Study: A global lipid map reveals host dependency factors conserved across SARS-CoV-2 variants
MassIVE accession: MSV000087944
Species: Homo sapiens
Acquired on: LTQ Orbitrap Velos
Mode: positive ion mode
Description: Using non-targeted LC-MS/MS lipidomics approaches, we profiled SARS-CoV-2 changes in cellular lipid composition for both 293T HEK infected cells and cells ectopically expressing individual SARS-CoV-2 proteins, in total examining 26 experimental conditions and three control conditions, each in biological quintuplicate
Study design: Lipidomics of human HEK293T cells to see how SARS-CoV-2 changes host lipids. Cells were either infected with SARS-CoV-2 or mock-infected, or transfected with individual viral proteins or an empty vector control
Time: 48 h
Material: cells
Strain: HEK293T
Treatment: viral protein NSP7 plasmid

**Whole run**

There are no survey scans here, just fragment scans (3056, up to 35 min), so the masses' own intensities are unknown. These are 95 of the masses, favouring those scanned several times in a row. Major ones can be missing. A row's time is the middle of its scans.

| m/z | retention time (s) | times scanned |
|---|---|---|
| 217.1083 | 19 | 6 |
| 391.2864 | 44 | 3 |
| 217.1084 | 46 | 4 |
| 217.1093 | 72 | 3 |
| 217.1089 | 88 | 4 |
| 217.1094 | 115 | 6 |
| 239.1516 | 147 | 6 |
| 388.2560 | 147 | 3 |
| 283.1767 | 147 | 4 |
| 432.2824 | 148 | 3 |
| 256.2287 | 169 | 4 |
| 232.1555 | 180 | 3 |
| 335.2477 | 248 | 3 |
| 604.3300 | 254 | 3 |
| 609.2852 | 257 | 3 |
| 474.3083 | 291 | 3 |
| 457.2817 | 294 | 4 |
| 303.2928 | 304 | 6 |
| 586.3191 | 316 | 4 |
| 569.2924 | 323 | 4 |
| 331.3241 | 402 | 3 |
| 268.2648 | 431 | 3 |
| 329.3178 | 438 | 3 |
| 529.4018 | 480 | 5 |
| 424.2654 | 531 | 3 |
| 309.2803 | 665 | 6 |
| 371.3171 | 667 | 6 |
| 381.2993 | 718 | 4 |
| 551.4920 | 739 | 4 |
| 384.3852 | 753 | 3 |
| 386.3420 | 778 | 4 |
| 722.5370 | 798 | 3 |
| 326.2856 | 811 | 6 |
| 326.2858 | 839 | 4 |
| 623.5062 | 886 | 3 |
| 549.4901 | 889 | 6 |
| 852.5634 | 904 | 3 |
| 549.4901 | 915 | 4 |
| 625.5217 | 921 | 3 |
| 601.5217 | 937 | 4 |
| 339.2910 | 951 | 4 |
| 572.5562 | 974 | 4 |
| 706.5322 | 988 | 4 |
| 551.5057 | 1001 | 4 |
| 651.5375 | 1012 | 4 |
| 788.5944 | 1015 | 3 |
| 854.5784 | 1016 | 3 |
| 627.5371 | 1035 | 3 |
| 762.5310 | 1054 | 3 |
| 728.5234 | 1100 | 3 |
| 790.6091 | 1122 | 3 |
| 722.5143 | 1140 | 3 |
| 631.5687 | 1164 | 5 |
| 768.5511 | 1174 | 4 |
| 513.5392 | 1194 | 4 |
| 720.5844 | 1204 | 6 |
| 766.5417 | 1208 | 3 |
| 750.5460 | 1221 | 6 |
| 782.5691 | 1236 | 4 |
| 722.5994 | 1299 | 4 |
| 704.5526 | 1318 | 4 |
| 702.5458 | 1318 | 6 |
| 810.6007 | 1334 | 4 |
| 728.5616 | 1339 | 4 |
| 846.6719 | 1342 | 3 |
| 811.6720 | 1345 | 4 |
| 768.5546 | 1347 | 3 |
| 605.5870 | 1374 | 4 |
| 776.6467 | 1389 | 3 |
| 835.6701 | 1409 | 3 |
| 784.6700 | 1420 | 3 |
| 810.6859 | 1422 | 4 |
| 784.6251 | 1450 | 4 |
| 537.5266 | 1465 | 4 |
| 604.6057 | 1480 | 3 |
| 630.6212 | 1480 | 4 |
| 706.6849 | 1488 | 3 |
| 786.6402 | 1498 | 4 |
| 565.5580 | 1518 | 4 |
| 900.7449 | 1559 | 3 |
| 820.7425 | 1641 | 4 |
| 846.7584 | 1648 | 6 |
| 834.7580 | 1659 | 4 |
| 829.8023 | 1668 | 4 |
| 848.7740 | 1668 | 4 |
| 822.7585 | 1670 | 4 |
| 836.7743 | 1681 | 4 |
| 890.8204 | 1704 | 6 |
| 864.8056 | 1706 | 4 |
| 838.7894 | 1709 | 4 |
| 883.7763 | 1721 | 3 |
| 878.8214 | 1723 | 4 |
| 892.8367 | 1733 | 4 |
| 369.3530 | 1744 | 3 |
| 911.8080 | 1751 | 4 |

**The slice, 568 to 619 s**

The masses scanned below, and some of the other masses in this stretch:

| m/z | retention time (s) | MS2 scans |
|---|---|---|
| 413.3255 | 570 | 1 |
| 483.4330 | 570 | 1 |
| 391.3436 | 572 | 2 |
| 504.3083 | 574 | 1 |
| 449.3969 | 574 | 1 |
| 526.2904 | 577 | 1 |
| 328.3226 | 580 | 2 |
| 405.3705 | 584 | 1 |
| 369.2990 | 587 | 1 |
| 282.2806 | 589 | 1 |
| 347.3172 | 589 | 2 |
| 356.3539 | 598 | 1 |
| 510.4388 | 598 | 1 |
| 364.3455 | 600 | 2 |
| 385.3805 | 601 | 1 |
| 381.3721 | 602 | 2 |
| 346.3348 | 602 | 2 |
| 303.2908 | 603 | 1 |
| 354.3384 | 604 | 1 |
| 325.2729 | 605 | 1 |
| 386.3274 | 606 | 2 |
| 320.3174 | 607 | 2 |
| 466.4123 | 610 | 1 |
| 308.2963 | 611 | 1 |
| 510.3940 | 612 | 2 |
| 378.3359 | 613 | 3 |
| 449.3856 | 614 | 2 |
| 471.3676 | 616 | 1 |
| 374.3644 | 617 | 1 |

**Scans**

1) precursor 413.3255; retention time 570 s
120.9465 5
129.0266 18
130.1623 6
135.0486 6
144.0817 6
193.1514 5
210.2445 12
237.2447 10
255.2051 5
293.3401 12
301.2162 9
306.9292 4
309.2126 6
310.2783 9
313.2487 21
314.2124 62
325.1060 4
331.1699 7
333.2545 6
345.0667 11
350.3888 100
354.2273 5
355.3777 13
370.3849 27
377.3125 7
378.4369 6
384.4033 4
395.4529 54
The ion is C22H46NaO5+. Another ion of the same compound would help confirm this. Much of the strong signal is not assigned to this ion.

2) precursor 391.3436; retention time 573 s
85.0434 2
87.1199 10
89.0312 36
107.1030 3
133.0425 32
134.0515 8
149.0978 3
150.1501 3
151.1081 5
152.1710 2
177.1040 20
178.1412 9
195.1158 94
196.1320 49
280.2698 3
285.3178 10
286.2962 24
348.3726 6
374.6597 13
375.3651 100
The ion is C22H47O5+. A better scan would help confirm this. Much of the strong signal is not assigned to this ion.

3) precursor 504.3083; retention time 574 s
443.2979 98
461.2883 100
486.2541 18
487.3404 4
Ion formula probably C23H48NNaO7P+. A better scan would help confirm this.

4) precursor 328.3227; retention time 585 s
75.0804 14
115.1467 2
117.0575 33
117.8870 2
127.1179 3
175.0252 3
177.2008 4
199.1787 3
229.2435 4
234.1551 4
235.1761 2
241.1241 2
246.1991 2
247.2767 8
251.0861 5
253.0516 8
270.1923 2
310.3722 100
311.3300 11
Ion formula probably C20H42NO2+. Much of the strong signal is not assigned to this ion.

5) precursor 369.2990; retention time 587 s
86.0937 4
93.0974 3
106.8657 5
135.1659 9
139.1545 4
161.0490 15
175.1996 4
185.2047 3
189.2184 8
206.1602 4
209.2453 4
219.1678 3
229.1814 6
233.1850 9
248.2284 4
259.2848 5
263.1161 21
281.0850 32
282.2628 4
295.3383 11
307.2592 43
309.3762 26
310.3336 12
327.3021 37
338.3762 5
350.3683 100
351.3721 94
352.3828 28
The ion is C20H42NaO4+. Another ion of the same compound would help confirm this. Much of the strong signal is not assigned to this ion.

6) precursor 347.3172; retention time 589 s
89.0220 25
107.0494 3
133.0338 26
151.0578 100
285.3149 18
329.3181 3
The ion is C20H43O4+. A better scan would help confirm this. Much of the strong signal is not assigned to this ion.

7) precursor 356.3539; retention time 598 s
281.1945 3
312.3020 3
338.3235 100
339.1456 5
The ion is C22H46NO2+. Much of the strong signal is not assigned to this ion.

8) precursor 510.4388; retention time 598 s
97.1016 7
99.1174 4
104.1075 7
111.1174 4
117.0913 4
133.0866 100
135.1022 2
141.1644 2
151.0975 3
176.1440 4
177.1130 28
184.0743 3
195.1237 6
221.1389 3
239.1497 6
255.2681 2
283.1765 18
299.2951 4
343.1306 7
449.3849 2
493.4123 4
Assigned ions: 283.1765 C12H27O7+, 239.1497 C10H23O6+, 195.1237 C8H19O5+, 117.0913 C6H13O2+, 111.1174 C8H15+, 97.1016 C7H13+. [M+NH4]+ of C27H56O7; a weak lead is CCCCCCCCCCCCCCCOCCOCCOCCOCCOCCOCCO or something close to it. Likely class: Organooxygen compounds.
Ranked candidates for C27H56O7 [M+NH4]+:
- CCCCCCCCCCCCCCCOCCOCCOCCOCCOCCOCCO: 0.27
- not listed: 0.73

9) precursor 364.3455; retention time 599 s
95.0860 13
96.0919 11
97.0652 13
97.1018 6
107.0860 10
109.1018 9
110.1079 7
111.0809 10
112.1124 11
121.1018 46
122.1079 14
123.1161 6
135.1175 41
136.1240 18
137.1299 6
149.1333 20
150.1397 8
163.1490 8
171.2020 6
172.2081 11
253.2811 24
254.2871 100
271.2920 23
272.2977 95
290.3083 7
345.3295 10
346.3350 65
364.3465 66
Precursor loses H2O to 346.3350. By mass alone: 149.1333 C11H17+, 135.1175 C10H15+, 121.1018 C9H13+, 97.0652 C6H9O+, 95.0860 C7H11+. No formula scored well. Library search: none.

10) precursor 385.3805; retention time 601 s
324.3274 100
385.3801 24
The ion is C23H49N2O2+. A better scan would help confirm this.

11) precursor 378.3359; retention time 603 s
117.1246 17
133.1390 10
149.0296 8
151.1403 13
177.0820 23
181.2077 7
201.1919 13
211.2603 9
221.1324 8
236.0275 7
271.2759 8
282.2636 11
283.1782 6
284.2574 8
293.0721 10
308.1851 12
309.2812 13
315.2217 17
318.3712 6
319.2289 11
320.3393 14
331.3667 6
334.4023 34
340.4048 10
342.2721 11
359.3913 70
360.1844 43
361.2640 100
The ion is C22H45NNaO2+. Another ion of the same compound would help confirm this. Much of the strong signal is not assigned to this ion.

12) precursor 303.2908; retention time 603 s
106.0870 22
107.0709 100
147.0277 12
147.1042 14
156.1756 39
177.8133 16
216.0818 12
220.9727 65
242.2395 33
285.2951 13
The ion is C18H39O3+. A better scan would help confirm this.

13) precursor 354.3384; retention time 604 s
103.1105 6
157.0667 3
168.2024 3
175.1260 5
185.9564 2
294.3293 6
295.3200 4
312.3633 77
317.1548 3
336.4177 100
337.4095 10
Ion formula probably C22H44NO2+. A better scan would help confirm this. Much of the strong signal is not assigned to this ion.

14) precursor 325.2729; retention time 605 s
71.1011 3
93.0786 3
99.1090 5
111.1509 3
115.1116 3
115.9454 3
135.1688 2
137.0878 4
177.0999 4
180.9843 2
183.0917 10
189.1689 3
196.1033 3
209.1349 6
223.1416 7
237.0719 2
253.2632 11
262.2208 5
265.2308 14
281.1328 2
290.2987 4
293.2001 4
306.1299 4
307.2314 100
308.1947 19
The ion is C18H38NaO3+. Another ion of the same compound would help confirm this. Much of the strong signal is not assigned to this ion.

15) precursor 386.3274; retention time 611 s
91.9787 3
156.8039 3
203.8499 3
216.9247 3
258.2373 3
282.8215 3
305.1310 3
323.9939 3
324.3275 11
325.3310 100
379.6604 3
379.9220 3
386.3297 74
Ion formula probably C22H44NO4+. A better scan would help confirm this.

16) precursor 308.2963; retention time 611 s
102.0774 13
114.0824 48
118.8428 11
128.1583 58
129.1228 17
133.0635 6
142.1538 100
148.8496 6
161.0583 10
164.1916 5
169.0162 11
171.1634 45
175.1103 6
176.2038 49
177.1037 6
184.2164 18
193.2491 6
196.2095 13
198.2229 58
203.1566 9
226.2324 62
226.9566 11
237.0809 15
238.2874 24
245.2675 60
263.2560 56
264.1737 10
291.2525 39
Ion formula probably C20H38NO+. Much of the strong signal is not assigned to this ion.

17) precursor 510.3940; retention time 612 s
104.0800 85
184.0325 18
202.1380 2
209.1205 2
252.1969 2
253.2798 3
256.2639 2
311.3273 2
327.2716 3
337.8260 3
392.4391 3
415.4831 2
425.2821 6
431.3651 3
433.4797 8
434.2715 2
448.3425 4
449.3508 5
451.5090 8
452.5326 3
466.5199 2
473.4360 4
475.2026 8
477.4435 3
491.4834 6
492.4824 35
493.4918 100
Ion formula probably C26H57NO6P+. Much of the strong signal is not assigned to this ion.

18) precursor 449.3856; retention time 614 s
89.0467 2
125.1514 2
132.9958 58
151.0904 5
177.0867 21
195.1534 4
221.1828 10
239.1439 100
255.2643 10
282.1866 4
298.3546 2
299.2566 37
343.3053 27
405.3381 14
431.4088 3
The ion is C25H53O6+. A better scan would help confirm this. Much of the strong signal is not assigned to this ion.

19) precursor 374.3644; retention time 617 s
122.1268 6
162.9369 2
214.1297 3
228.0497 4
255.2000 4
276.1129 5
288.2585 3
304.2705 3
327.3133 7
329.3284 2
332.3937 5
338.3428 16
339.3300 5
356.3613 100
Precursor loses 2 H2O to 338.3428. Ion formula probably C22H48NO3+. Much of the strong signal is not assigned to this ion.

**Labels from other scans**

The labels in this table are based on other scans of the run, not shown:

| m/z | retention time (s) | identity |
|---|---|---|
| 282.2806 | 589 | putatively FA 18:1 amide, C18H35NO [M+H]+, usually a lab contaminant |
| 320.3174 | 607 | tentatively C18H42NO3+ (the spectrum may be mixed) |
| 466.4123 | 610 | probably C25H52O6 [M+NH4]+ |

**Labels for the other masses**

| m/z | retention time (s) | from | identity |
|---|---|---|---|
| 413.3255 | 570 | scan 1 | probably C22H46NaO5+ (the spectrum may be mixed) |
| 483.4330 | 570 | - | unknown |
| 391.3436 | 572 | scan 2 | probably C22H47O5+ (the spectrum may be mixed) |
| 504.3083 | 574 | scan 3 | tentatively C23H48NNaO7P+ |
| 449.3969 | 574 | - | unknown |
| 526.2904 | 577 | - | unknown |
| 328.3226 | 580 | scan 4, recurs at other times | tentatively C20H42NO2+ (the spectrum may be mixed) (perhaps background, or a peak's tail) |
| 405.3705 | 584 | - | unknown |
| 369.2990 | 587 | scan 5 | probably C20H42NaO4+ (the spectrum may be mixed) |
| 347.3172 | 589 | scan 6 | probably C20H43O4+ (the spectrum may be mixed) |
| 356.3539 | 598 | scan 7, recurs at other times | probably C22H46NO2+ (the spectrum may be mixed) (perhaps background, or a peak's tail) |
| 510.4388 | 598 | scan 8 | tentatively CCCCCCCCCCCCCCCOCCOCCOCCOCCOCCOCCO or an isomer, C27H56O7 [M+NH4]+, usually a lab contaminant |
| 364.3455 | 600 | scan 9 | unknown |
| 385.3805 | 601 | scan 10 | probably C23H49N2O2+ |
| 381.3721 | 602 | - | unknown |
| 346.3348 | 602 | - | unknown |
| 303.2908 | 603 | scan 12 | probably C18H39O3+ |
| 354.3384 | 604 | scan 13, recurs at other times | tentatively C22H44NO2+ (the spectrum may be mixed) (perhaps background, or a peak's tail) |
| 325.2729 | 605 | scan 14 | probably C18H38NaO3+ (the spectrum may be mixed) |
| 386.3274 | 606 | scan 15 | tentatively C22H44NO4+ |
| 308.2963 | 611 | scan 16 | tentatively C20H38NO+ (the spectrum may be mixed) |
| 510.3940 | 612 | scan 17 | tentatively C26H57NO6P+ (the spectrum may be mixed) |
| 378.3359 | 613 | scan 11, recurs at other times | probably C22H45NNaO2+ (the spectrum may be mixed) (perhaps background, or a peak's tail) |
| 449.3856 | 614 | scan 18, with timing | probably [M+H]+ of the molecule that gives 466.4123 (C25H52O6) |
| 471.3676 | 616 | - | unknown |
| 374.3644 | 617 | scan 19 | tentatively C22H48NO3+ (the spectrum may be mixed) |

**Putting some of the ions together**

- At 610 s, 2 masses probably come from one molecule, C25H52O6: 466.4123 [M+NH4]+ and 449.3856 [M+H]+.